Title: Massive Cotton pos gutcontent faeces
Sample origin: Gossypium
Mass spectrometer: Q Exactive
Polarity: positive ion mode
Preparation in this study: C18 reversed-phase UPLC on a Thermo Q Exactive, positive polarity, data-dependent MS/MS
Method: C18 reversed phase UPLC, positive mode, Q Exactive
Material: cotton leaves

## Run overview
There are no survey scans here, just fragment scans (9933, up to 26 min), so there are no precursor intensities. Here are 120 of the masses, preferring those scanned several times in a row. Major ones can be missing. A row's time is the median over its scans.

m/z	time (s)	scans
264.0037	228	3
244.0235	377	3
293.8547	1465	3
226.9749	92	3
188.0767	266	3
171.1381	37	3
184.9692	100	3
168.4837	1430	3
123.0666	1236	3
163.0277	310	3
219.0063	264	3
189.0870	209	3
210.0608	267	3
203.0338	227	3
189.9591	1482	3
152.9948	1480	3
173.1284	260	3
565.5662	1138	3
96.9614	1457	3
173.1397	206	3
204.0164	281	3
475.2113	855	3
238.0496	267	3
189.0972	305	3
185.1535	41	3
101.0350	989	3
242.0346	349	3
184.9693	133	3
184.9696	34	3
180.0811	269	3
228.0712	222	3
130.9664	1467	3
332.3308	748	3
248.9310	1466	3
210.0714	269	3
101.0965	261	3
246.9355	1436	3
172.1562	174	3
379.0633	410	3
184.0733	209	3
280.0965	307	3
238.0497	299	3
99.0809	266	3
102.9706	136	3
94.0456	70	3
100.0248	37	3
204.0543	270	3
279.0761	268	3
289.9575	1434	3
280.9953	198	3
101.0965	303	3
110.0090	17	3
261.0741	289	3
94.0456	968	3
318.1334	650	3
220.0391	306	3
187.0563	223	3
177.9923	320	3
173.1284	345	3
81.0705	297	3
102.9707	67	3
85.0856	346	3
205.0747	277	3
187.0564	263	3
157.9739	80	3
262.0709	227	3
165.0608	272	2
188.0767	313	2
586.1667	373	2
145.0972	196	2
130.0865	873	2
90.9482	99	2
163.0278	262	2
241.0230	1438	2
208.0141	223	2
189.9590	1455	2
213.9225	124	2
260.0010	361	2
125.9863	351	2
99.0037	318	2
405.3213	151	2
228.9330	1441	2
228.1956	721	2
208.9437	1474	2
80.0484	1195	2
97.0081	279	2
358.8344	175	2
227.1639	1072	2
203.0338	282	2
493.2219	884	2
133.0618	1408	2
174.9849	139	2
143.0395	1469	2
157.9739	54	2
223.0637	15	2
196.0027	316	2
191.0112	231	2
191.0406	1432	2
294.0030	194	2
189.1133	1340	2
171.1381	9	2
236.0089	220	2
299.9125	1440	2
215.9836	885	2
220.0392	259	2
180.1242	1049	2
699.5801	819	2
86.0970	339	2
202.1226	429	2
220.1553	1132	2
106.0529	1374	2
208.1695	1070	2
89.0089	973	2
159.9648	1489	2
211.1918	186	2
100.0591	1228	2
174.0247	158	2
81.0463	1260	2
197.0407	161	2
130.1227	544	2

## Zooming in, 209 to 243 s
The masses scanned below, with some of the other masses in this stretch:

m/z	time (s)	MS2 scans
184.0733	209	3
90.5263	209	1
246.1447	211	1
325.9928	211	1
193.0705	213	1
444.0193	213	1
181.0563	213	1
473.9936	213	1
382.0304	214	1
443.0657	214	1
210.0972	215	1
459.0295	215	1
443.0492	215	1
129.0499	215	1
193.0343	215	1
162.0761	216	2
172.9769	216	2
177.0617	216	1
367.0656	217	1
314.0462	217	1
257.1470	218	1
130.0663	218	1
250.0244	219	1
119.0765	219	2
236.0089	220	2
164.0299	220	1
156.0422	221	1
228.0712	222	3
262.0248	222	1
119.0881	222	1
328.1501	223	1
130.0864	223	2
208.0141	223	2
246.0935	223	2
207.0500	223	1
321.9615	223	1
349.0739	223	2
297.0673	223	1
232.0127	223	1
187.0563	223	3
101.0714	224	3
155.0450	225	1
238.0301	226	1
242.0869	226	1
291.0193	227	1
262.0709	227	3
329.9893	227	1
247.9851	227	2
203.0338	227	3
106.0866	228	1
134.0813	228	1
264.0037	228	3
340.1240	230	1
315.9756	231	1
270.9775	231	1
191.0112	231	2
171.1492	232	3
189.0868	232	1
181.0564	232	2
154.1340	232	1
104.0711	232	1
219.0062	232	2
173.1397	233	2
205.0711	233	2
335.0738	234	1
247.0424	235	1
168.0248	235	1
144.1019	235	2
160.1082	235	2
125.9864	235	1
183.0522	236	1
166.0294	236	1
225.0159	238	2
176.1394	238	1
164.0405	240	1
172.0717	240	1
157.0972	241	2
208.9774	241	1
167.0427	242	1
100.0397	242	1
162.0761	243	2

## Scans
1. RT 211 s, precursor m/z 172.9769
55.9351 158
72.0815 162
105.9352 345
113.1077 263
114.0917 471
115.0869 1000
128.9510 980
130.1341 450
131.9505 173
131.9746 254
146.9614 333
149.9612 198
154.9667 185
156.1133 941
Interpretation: Probably not a sample metabolite as such: iron adduct ion, FeC4H7NO3+.

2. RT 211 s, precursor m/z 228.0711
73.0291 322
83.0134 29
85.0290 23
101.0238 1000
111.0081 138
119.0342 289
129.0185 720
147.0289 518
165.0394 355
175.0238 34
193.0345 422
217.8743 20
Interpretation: Assigned product ions: 147.0289 C5H7O5+, 129.0185 C5H5O4+, 101.0238 C4H5O3+. Ion C6H14NO8+, likely [M+NH4]+ of C6H10O8; structure open.
Candidates for C6H10O8 [M+NH4]+, with the chance of each:
  5-formyloxy-2,3,4,5-tetrahydroxypentanoic acid, O=COC(O)C(O)C(O)C(O)C(=O)O (0.39)
  Mucic acid, O=C(O)C(O)C(O)C(O)C(O)C(=O)O (0.08)
  3,4,5,5,6-pentahydroxyoxane-2-carboxylic acid, O=C(O)C1OC(O)C(O)(O)C(O)C1O (0.06)
  3,3,4,5,6-pentahydroxyoxane-2-carboxylic acid, O=C(O)C1OC(O)C(O)C(O)C1(O)O (0.03)
  something else (0.44)

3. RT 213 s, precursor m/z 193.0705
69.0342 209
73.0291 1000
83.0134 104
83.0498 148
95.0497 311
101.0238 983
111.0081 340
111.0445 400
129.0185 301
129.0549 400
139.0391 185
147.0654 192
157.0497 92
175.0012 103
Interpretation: Composition C7H13O6+; not identified further.

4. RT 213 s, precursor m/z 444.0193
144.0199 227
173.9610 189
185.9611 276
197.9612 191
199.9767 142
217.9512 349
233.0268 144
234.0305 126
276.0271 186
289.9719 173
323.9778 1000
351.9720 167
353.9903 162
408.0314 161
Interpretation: Likely inorganic or metal-containing ion.

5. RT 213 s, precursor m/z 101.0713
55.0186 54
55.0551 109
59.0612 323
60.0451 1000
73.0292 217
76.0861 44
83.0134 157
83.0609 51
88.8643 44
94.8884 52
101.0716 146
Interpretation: Neutral losses: C2H2O to 59.0612. Assigned product ions: 60.0451 C2H6NO+, 59.0612 C2H7N2+, 55.0186 C3H3O+. Best ion formula, uncertain: C4H9N2O+.

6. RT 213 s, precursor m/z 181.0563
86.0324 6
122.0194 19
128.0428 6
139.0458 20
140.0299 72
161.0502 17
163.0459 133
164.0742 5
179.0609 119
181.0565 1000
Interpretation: Neutral losses: H2O to 163.0459, HF to 161.0502, C2H2O to 139.0458. No formula scored well. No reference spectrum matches.

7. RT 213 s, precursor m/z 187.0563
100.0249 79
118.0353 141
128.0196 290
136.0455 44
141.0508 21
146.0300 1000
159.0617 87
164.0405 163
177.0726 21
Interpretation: Probably not a sample metabolite as such: magnesium adduct ion, MgC5H11N2O4+.

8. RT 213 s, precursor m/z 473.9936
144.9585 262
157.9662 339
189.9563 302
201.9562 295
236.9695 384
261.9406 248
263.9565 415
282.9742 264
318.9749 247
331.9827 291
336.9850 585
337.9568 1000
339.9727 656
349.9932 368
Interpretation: Likely inorganic or metal-containing ion.

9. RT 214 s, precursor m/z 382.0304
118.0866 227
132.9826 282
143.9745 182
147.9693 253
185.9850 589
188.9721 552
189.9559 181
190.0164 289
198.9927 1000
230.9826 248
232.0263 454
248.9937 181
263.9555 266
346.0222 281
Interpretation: Likely inorganic or metal-containing ion.

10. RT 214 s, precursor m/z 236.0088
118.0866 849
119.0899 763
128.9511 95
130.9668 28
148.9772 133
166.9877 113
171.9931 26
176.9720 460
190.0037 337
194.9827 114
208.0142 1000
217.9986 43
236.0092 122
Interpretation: Likely inorganic or metal-containing ion.

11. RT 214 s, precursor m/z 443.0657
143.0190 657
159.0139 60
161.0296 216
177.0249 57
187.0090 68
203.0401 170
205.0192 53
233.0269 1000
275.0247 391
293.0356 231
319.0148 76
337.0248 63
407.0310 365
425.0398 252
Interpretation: Ion C12H20NaO16+, likely [2M+Na]+ of C6H10O8; structure open. This ion alone may not settle the call.

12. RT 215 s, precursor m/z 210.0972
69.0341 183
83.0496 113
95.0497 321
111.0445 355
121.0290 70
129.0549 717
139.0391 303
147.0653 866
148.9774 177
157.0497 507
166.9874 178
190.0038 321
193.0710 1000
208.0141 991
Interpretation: Neutral losses: NH3 to 193.0710. Tentatively Quinic acid, O=C(O)C1(O)CC(O)C(O)C(O)C1 (C7H12O6, [M+NH4]+). Class: Organooxygen compounds.
Candidates for C7H12O6 [M+NH4]+, with the chance of each:
  Quinic acid, O=C(O)C1(O)CC(O)C(O)C(O)C1 (0.52)
  1,2,4,5-tetrahydroxycyclohexane-1-carboxylic acid, O=C(O)C1(O)CC(O)C(O)CC1O (0.05)
  1,2,3,4-tetrahydroxycyclohexane-1-carboxylic acid, O=C(O)C1(O)CCC(O)C(O)C1O (0.04)
  2,3,5,6-tetrahydroxycyclohexane-1-carboxylic acid, O=C(O)C1C(O)C(O)CC(O)C1O (0.03)
  something else (0.36)

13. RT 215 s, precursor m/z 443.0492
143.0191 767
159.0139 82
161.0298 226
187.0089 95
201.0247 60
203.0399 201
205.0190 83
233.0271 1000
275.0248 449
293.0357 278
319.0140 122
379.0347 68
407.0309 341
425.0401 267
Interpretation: Fragments: 425.0401 C14H8F3N8O3S+, 407.0309 C14H6F3N8O2S+, 161.0298 C4H6FN4S+. Ion C14H10F3N8O4S+; neutral C14H9F3N8O4S, RDBE 13; structure open.

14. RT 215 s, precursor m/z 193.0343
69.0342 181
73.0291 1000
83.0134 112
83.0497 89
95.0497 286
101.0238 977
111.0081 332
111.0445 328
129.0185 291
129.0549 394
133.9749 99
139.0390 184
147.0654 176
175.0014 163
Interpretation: Appears at about the same time as scan 11, and the two masses fit one molecule, C6H10O8, as [2M+Na]+ there and [M+H-H2O]+ here. So this ion is probably C6H9O7+.

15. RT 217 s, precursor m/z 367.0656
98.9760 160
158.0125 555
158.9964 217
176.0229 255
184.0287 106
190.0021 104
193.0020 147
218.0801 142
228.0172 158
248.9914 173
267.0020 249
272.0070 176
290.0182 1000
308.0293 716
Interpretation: Probably not a sample metabolite as such: calcium adduct ion, CaC10H19N2O10+.

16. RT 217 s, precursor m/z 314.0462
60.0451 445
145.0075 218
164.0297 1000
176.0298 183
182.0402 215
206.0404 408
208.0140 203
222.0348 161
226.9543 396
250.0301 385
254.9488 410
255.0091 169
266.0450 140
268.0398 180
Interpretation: Neutral losses: CH4S to 266.0450, CH2O2 + H2O to 250.0301. Small ions: 60.0451 C2H6NO+. No formula scored well. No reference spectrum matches.

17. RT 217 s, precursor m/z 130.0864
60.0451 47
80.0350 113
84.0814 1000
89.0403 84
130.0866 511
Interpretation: Ion C6H12NO2+, likely [M+H]+ of C6H11NO2; structure open. Class: Carboxylic acids and derivatives.
Candidates for C6H11NO2 [M+H]+, with the chance of each:
  Pipecolic acid, O=C(O)C1CCCCN1 (0.08)
  cycloleucine, NC1(C(=O)O)CCCC1 (0.07)
  2-(butylideneamino)acetic acid, CCCC=NCC(=O)O (0.06)
  N-Methyl-L-proline, CN1CCCC1C(=O)O (0.03)
  something else (0.76)

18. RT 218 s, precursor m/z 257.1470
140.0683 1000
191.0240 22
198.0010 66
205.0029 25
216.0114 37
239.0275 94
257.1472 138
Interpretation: Composition C10H22N2NaO4+; not identified further. Class: Carboxylic acids and derivatives.

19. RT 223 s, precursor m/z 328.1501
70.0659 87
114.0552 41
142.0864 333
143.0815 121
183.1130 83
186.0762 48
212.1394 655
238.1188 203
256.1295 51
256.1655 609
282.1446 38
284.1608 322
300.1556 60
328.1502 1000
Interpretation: Neutral losses: CO2 to 284.1608. Assigned ions: 284.1608 C13H22N3O4+, 212.1394 C10H18N3O2+, 142.0864 C7H12NO2+. Ion C14H22N3O6+, likely [M+H]+ of C14H21N3O6; structure open.

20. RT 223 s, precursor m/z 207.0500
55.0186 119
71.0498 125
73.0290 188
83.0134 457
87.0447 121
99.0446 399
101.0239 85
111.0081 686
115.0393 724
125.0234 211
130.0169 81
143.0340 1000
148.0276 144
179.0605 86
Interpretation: Composition C7H11O7+; not identified further.

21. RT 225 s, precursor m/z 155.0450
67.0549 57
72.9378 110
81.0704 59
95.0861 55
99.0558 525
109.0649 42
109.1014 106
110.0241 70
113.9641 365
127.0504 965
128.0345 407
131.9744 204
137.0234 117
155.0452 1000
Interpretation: Ion C6H7N2O3+, likely [M+H]+ of C6H6N2O3; structure open.

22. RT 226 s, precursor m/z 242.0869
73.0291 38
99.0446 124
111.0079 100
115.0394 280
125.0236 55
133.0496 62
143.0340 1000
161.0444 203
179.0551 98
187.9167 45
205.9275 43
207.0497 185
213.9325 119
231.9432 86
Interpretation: Ion C7H16NO8+, likely [M+NH4]+ of C7H12O8; structure open. Class: Organooxygen compounds.
Candidates for C7H12O8 [M+NH4]+, with the chance of each:
  2,3,5-trihydroxy-4-methoxyhexanedioic acid, COC(C(O)C(=O)O)C(O)C(O)C(=O)O (0.05)
  O=COCC(O)C(O)C(O)C(O)C(=O)O (in silico) (0.05)
  2,3,4-trihydroxy-5-methoxyhexanedioic acid, COC(C(=O)O)C(O)C(O)C(O)C(=O)O (in silico) (0.03)
  something else (0.87)

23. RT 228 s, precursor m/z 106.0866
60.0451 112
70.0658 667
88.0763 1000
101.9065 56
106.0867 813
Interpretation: Assigned ions: 88.0763 C4H10NO+, 70.0658 C4H8N+, 60.0451 C2H6NO+. Composition C4H12NO2+; not identified further. Class: Organonitrogen compounds. Possibly formed in the source.

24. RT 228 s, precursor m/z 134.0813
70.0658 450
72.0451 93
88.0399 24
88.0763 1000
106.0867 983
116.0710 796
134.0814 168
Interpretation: Neutral losses: H2O (water) to 116.0710, CO (carbon monoxide) to 106.0867. [M+H]+, C5H11NO3, O=CN(CCO)CCO, N,N-Bis(2-hydroxyethyl)formamide [level 2]

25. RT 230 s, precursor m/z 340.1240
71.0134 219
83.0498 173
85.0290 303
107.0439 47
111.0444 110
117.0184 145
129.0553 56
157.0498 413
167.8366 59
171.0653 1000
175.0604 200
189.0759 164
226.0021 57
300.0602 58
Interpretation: Ion C12H22NO10+, likely [M+NH4]+ of C12H18O10; structure open.
Candidates for C12H18O10 [M+NH4]+, with the chance of each:
  Lepidimoic acid, CC1OC(O)C(OC2OC(C(=O)O)=CC(O)C2O)C(O)C1O (0.17)
  CC(O)C(O)C(O)C(C=O)OC1OC(C(=O)O)=CC(O)C1O (0.03)
  something else (0.80)

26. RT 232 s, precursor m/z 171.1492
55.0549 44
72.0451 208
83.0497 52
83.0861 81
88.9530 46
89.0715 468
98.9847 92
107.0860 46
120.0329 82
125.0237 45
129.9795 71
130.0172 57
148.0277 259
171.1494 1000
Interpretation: Fragment formulas: 89.0715 C3H9N2O+, 83.0861 C6H11+, 83.0497 C5H7O+, 72.0451 C3H6NO+. Ion C9H19N2O+, likely [M+H]+ of C9H18N2O; structure open.

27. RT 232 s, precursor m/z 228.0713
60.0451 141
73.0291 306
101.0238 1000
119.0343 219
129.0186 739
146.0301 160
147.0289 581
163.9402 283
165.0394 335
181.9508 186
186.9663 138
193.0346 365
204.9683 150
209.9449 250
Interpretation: Ion C6H14NO8+, likely [M+NH4]+ of C6H10O8; structure open.
Candidates for C6H10O8 [M+NH4]+, with the chance of each:
  5-formyloxy-2,3,4,5-tetrahydroxypentanoic acid, O=COC(O)C(O)C(O)C(O)C(=O)O (0.14)
  Mucic acid, O=C(O)C(O)C(O)C(O)C(O)C(=O)O (0.05)
  something else (0.81)

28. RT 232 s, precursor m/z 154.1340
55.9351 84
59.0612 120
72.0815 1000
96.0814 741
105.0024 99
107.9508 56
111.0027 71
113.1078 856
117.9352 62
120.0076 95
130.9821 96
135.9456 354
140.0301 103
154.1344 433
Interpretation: Composition C8H16N3+; not identified further.

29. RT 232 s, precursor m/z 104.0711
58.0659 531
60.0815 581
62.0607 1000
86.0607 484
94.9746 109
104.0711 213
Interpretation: Neutral losses: H2O to 86.0607, C2H2O to 62.0607, CO2 to 60.0815, CH2O2 to 58.0659. Composition C4H10NO2+; not identified further. This scan alone may not settle the call.

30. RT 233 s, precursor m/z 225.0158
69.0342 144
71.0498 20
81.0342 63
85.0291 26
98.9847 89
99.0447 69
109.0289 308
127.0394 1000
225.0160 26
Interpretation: Assigned ions: 127.0394 C6H7O3+, 109.0289 C6H5O2+, 99.0447 C5H7O2+, 98.9847 H4O4P+, 81.0342 C5H5O+, 69.0342 C4H5O+. Composition C6H10O7P+; not identified further.

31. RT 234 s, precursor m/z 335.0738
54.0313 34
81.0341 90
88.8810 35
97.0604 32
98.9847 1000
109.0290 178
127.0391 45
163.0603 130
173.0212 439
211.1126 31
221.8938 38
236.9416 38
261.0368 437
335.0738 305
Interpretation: Ion C9H20O11P+, likely [M+H]+ of C9H19O11P; structure open. Class: Glycerophospholipids.
Candidates for C9H19O11P [M+H]+, with the chance of each:
  Glycerylphosphoinositol, O=P(O)(OCC(O)CO)OC1C(O)C(O)C(O)C(O)C1O (0.39)
  O=P(O)(OCC(O)CO)OC1OC(CO)C(O)C(O)C1O (0.04)
  O=P(O)(OC(CO)CO)OC1C(O)C(O)C(O)C(O)C1O (in silico) (0.03)
  something else (0.54)

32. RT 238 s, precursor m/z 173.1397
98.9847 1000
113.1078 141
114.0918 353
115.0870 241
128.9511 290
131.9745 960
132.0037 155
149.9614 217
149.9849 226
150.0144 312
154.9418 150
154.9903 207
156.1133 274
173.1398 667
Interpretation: Neutral losses: NH3 to 156.1133. Composition C7H17N4O+; not identified further. This scan alone may not settle the call. Some main peaks are unassigned, so the spectrum may be mixed.

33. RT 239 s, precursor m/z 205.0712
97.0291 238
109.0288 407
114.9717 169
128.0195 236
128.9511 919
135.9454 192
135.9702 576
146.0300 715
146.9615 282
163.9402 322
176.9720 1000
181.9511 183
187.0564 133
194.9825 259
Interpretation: Small ions: 97.0291 C5H5O2+. No formula scored well. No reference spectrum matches.

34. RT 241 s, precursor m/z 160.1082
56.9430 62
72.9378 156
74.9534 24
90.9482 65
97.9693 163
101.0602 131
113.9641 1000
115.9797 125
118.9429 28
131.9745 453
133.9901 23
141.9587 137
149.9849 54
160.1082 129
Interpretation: Likely inorganic or metal-containing ion.

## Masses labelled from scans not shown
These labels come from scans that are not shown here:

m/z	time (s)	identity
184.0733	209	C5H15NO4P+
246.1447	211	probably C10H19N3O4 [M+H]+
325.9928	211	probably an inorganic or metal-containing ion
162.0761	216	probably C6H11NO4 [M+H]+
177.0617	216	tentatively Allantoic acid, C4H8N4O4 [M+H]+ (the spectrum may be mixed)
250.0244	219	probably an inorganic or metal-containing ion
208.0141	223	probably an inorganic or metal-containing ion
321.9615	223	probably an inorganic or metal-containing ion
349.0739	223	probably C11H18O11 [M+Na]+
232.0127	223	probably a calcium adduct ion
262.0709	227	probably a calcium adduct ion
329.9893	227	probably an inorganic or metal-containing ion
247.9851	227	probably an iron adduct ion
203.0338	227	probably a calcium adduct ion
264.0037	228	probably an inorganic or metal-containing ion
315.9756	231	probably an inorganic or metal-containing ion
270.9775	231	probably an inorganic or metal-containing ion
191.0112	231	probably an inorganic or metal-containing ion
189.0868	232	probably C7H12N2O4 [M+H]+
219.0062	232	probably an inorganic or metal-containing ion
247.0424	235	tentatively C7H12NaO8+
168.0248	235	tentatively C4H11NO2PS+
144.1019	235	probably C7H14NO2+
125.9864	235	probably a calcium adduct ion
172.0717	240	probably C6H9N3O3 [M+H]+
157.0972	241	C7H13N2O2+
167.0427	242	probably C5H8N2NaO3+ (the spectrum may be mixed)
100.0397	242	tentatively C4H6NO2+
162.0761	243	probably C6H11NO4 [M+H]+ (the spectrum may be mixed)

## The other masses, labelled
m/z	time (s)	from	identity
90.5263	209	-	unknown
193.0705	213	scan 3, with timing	probably [M+H]+ of the molecule that gives 210.0972 (tentatively Quinic acid)
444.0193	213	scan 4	probably an inorganic or metal-containing ion
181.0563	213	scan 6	unknown
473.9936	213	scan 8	probably an inorganic or metal-containing ion
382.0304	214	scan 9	probably an inorganic or metal-containing ion
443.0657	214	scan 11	probably C6H10O8 [2M+Na]+
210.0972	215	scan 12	tentatively Quinic acid, C7H12O6 [M+NH4]+
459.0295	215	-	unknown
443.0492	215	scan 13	C14H10F3N8O4S+
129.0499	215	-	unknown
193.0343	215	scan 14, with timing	probably [M+H-H2O]+ of the molecule that gives 443.0657 (C6H10O8)
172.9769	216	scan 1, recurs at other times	probably an iron adduct ion (perhaps background, or a peak's tail)
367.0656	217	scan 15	probably a calcium adduct ion
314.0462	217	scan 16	unknown
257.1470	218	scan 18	C10H22N2NaO4+
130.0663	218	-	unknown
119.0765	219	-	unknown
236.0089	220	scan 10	probably an inorganic or metal-containing ion
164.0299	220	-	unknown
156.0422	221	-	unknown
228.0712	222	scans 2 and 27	probably C6H10O8 [M+NH4]+
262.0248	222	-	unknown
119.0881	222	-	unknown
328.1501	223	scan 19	probably C14H21N3O6 [M+H]+
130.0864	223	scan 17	probably C6H11NO2 [M+H]+
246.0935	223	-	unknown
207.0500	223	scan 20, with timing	probably [M+H-H2O]+ of the molecule that gives 242.0869 (C7H12O8)
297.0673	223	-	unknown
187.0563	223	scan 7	probably a magnesium adduct ion
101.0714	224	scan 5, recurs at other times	tentatively C4H9N2O+ (perhaps background, or a peak's tail)
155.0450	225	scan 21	probably C6H6N2O3 [M+H]+
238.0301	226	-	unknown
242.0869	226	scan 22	probably C7H12O8 [M+NH4]+
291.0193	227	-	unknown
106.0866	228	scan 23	C4H12NO2+
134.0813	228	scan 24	putatively N,N-Bis(2-hydroxyethyl)formamide, C5H11NO3 [M+H]+, usually a lab contaminant
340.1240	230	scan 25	probably C12H18O10 [M+NH4]+
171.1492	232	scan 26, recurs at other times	probably C9H18N2O [M+H]+ (perhaps background, or a peak's tail)
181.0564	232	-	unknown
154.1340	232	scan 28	C8H16N3+
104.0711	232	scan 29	probably C4H10NO2+
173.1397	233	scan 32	probably C7H17N4O+ (the spectrum may be mixed)
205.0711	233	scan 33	unknown
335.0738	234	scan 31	probably C9H19O11P [M+H]+
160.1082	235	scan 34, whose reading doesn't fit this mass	unknown
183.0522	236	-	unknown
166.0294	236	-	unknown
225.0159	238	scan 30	C6H10O7P+
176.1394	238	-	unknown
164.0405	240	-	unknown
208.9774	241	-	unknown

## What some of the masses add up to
- At 214 s, 2 masses probably come from one molecule, C6H10O8: 443.0657 [2M+Na]+ and 193.0343 [M+H-H2O]+.
- At 215 s, 2 masses probably come from one molecule, tentatively Quinic acid (C7H12O6): 210.0972 [M+NH4]+ and 193.0705 [M+H]+.
- At 226 s, 2 masses probably come from one molecule, C7H12O8: 242.0869 [M+NH4]+ and 207.0500 [M+H-H2O]+.